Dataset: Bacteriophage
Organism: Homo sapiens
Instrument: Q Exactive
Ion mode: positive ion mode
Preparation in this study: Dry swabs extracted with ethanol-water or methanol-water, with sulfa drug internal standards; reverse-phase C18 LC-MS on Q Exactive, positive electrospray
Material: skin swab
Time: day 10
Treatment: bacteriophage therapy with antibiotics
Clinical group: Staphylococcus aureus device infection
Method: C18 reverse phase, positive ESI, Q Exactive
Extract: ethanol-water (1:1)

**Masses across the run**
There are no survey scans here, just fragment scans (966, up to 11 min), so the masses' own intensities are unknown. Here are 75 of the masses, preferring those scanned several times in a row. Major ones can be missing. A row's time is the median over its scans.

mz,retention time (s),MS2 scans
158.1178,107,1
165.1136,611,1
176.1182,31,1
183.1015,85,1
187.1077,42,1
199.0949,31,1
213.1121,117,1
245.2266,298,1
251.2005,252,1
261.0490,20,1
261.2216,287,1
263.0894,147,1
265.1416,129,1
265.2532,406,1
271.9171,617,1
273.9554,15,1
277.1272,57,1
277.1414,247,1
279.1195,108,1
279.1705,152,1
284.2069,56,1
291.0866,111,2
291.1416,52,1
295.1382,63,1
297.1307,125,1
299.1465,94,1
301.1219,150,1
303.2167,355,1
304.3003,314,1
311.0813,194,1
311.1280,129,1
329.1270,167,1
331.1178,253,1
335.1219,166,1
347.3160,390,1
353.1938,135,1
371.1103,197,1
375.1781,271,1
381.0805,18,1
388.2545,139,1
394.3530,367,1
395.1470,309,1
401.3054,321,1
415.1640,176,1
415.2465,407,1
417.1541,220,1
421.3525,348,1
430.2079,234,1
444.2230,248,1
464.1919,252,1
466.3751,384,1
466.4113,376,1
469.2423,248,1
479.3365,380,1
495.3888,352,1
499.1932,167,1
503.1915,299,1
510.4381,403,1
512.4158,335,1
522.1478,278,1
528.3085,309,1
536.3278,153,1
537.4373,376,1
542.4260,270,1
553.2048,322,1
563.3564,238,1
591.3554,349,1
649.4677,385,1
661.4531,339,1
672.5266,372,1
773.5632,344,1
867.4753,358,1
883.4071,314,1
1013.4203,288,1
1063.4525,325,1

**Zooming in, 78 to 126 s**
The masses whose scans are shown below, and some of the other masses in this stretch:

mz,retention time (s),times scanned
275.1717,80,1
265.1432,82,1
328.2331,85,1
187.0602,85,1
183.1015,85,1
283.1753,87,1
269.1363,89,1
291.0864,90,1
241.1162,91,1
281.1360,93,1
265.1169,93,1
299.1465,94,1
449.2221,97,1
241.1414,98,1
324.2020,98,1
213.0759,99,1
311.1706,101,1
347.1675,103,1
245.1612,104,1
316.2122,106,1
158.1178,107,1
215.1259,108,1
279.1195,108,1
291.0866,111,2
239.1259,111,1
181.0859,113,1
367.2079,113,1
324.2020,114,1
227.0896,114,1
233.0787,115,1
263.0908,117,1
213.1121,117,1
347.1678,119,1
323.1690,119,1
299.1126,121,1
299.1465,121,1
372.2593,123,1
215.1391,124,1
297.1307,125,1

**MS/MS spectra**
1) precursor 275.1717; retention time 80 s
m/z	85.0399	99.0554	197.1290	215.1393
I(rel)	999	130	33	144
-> Tentative formulas, best first: C11H23N4O4+ 0.78. If right, neutral C11H22N4O4, [M+H]+. Under C11H23N4O4+: assigned ions: 215.1393 C10H19N2O3+, 99.0554 C4H7N2O+, 85.0399 C3H5N2O+.

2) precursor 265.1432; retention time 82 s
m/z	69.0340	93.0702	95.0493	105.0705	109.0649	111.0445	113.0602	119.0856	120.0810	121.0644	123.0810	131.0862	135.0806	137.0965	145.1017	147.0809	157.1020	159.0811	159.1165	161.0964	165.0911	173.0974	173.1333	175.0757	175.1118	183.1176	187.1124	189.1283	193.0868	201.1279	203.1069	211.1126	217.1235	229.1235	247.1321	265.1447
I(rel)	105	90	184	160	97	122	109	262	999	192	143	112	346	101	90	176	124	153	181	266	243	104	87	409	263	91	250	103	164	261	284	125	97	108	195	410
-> Neutral losses: H2O to 247.1321, 3 H2O to 211.1126, CH2O2 + H2O to 201.1279, C6H10O4 to 119.0856. Low-mass fragments fit 173.1333 C13H17+, 159.1165 C12H15+, 157.1020 C12H13+, 145.1017 C11H13+, 137.0965 C9H13O+, 135.0806 C9H11O+, 131.0862 C10H11+, 123.0810 C8H11O+, 120.0810 C8H10N+, 119.0856 C9H11+, 113.0602 C6H9O2+, 111.0445 C6H7O2+, 109.0649 C7H9O+, 105.0705 C8H9+, 95.0493 C6H7O+, 93.0702 C7H9+, 69.0340 C4H5O+.

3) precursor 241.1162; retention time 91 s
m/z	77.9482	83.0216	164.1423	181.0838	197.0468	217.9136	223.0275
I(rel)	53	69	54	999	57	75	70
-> Ion formula probably C9H18N2NaO4+. Confidence 0.70.
Annotated peaks:
- 181.0838 C8H14NaO3+ (CH4N2O lost)

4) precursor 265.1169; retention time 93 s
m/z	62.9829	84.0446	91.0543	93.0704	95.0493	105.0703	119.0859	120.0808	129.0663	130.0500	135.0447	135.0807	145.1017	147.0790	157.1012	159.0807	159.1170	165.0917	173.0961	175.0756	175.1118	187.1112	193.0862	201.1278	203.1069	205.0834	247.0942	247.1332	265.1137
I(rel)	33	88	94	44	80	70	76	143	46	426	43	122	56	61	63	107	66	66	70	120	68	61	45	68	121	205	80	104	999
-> Low-mass fragments fit 165.0917 C10H13O2+, 135.0807 C9H11O+, 130.0500 C5H8NO3+, 129.0663 C5H9N2O2+, 120.0808 C8H10N+, 119.0859 C9H11+, 105.0703 C8H9+, 95.0493 C6H7O+, 93.0704 C7H9+, 91.0543 C7H7+, 84.0446 C4H6NO+.

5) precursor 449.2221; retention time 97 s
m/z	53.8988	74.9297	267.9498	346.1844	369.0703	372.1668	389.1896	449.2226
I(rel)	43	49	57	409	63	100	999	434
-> Tentative formulas, best first: C22H33N4O4S+ 0.12.

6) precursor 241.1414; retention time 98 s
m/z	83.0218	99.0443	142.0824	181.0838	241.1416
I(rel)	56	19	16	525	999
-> Ion formula probably C11H22NaO4+. This scan alone may not settle the call. Confidence 0.80.
Annotated peaks:
- 181.0838 C8H14NaO3+ (C3H8O lost)
- 241.1416 C11H22NaO4+ precursor

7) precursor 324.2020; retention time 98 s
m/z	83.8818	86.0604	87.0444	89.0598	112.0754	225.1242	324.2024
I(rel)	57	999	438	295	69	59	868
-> Ion formula probably C14H30NO7+. Confidence 0.70.
Annotated peaks:
- 86.0604 C4H8NO+
- 87.0444 C4H7O2+
- 89.0598 C4H9O2+
- 112.0754 C6H10NO+
- 324.2024 C14H30NO7+ precursor
Ranked candidates for C14H29NO7 [M+H]+:
- CC(=O)NCCOCCOCCOCCOCCOCCO, p=0.21
- NCCCC(=O)OCCOCCOCCOCCOCCO (in silico), p=0.07
- CC(=O)OCCOCCOCCOCCOCCOCCN, p=0.04
- something else, p=0.68

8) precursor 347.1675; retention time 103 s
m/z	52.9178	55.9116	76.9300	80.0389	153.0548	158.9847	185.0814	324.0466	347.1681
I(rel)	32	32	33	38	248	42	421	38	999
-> Low-mass fragments fit 153.0548 C8H9O3+. Tentative formulas, best first: C14H28NaO8+ 0.09.

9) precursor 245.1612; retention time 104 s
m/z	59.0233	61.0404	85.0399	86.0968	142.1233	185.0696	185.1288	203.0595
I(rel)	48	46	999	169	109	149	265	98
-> Ion formula probably C10H21N4O3+. Confidence 0.62.
Annotated peaks:
- 85.0399 C3H5N2O+
- 86.0968 C5H12N+
- 142.1233 C8H16NO+
- 185.1288 C9H17N2O2+ (CH4N2O lost)

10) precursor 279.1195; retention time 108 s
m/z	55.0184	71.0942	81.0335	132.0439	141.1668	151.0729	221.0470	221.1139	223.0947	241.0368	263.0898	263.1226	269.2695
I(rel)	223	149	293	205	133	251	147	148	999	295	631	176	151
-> Ion formula probably C13H20NaO5+. This scan alone may not settle the call. Confidence 0.60.
Annotated peaks:
- 55.0184 C3H3O+
- 81.0335 C5H5O+
- 151.0729 C7H12NaO2+
- 223.0947 C10H16NaO4+ (C3H4O lost)
- 263.0898 C12H16NaO5+ (CH4 lost)

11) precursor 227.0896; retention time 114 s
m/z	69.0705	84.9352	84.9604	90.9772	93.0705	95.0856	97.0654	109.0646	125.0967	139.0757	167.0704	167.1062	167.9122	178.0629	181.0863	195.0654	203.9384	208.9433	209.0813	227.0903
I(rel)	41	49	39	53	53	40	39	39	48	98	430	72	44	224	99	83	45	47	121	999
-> Low-mass fragments fit 125.0967 C8H13O+, 109.0646 C7H9O+, 97.0654 C6H9O+, 95.0856 C7H11+, 69.0705 C5H9+.

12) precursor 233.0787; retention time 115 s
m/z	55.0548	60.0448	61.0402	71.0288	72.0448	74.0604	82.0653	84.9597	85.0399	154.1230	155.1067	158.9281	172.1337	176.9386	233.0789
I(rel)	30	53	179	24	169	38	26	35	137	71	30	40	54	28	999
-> Reads as inorganic or metal-containing ion. This scan alone may not settle the call. Confidence 0.78.

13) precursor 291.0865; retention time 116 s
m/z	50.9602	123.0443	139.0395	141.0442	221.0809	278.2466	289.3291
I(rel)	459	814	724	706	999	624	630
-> Tentatively epicatechin, Oc1cc(O)c2c(c1)OC(c1ccc(O)c(O)c1)C(O)C2 (C15H14O6, [M+H]+). Confidence 0.56.
Annotated peaks:
- 123.0443 C7H7O2+
- 139.0395 C7H7O3+
- 221.0809 C12H13O4+ (C3H2O2 lost)
Ranked candidates for C15H14O6 [M+H]+:
- epicatechin, Oc1cc(O)c2c(c1)OC(c1ccc(O)c(O)c1)C(O)C2, p=0.56
- Robinetinidol, Oc1ccc2c(c1)OC(c1cc(O)c(O)c(O)c1)C(O)C2, p=0.08
- 3`,4,4`,5,7-Pentahydroxyflavan, Oc1cc(O)c2c(c1)OC(c1ccc(O)c(O)c1)CC2O, p=0.06
- something else, p=0.30

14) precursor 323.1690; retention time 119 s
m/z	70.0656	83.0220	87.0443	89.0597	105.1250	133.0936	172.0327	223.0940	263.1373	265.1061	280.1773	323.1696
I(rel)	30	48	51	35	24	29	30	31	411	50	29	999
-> Low-mass fragments fit 89.0597 C4H9O2+, 87.0443 C4H7O2+, 70.0656 C4H8N+.

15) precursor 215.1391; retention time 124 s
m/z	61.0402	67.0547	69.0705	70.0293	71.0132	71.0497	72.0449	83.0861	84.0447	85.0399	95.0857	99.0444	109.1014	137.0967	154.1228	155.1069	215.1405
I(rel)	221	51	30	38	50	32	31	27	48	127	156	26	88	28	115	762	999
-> Tentatively Dethiobiotin, CC1NC(=O)NC1CCCCCC(=O)O (C10H18N2O3, [M+H]+). Confidence 0.59.
Annotated peaks:
- 67.0547 C5H7+
- 70.0293 C3H4NO+
- 71.0132 C3H3O2+
- 71.0497 C4H7O+
- 72.0449 C3H6NO+
- 84.0447 C4H6NO+
- 85.0399 C3H5N2O+
- 95.0857 C7H11+
- 109.1014 C8H13+
- 154.1228 C9H16NO+ (CH3NO2 lost)
- 155.1069 C9H15O2+ (CH4N2O lost)
- 215.1405 C10H19N2O3+ precursor
Ranked candidates for C10H18N2O3 [M+H]+:
- Dethiobiotin, CC1NC(=O)NC1CCCCCC(=O)O, p=0.59
- something else, p=0.41

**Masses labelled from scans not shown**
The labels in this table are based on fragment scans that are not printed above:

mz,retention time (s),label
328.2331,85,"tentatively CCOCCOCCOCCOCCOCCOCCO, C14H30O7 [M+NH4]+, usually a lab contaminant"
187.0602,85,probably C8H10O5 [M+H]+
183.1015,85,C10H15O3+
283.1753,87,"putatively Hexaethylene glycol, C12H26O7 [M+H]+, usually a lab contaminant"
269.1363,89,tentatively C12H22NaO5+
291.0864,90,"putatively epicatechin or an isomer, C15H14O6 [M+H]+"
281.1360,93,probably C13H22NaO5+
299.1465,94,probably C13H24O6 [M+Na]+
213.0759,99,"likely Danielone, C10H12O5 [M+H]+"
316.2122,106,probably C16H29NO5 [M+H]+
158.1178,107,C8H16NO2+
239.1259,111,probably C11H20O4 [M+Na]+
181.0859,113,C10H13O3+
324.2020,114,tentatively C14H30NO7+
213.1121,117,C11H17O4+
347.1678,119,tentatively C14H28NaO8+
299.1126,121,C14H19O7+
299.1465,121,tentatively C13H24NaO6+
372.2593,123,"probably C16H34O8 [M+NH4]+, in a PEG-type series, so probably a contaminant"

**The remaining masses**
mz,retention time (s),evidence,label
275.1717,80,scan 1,unlabelled
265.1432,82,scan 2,unlabelled
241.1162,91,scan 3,tentatively C9H18N2NaO4+
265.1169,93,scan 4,unlabelled
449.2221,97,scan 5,unlabelled
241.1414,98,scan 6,tentatively C11H22NaO4+
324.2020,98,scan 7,tentatively C14H30NO7+
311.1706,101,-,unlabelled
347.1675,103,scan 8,unlabelled
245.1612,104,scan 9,tentatively C10H21N4O3+
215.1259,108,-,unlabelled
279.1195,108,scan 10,tentatively C13H20NaO5+
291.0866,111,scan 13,"tentatively epicatechin, C15H14O6 [M+H]+"
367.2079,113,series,"likely an ethoxylated polymer, one of a series with steps of C2H4O"
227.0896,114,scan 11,unlabelled
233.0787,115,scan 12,probably an inorganic or metal-containing ion
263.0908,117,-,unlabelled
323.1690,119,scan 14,unlabelled
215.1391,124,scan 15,"tentatively Dethiobiotin, C10H18N2O3 [M+H]+"
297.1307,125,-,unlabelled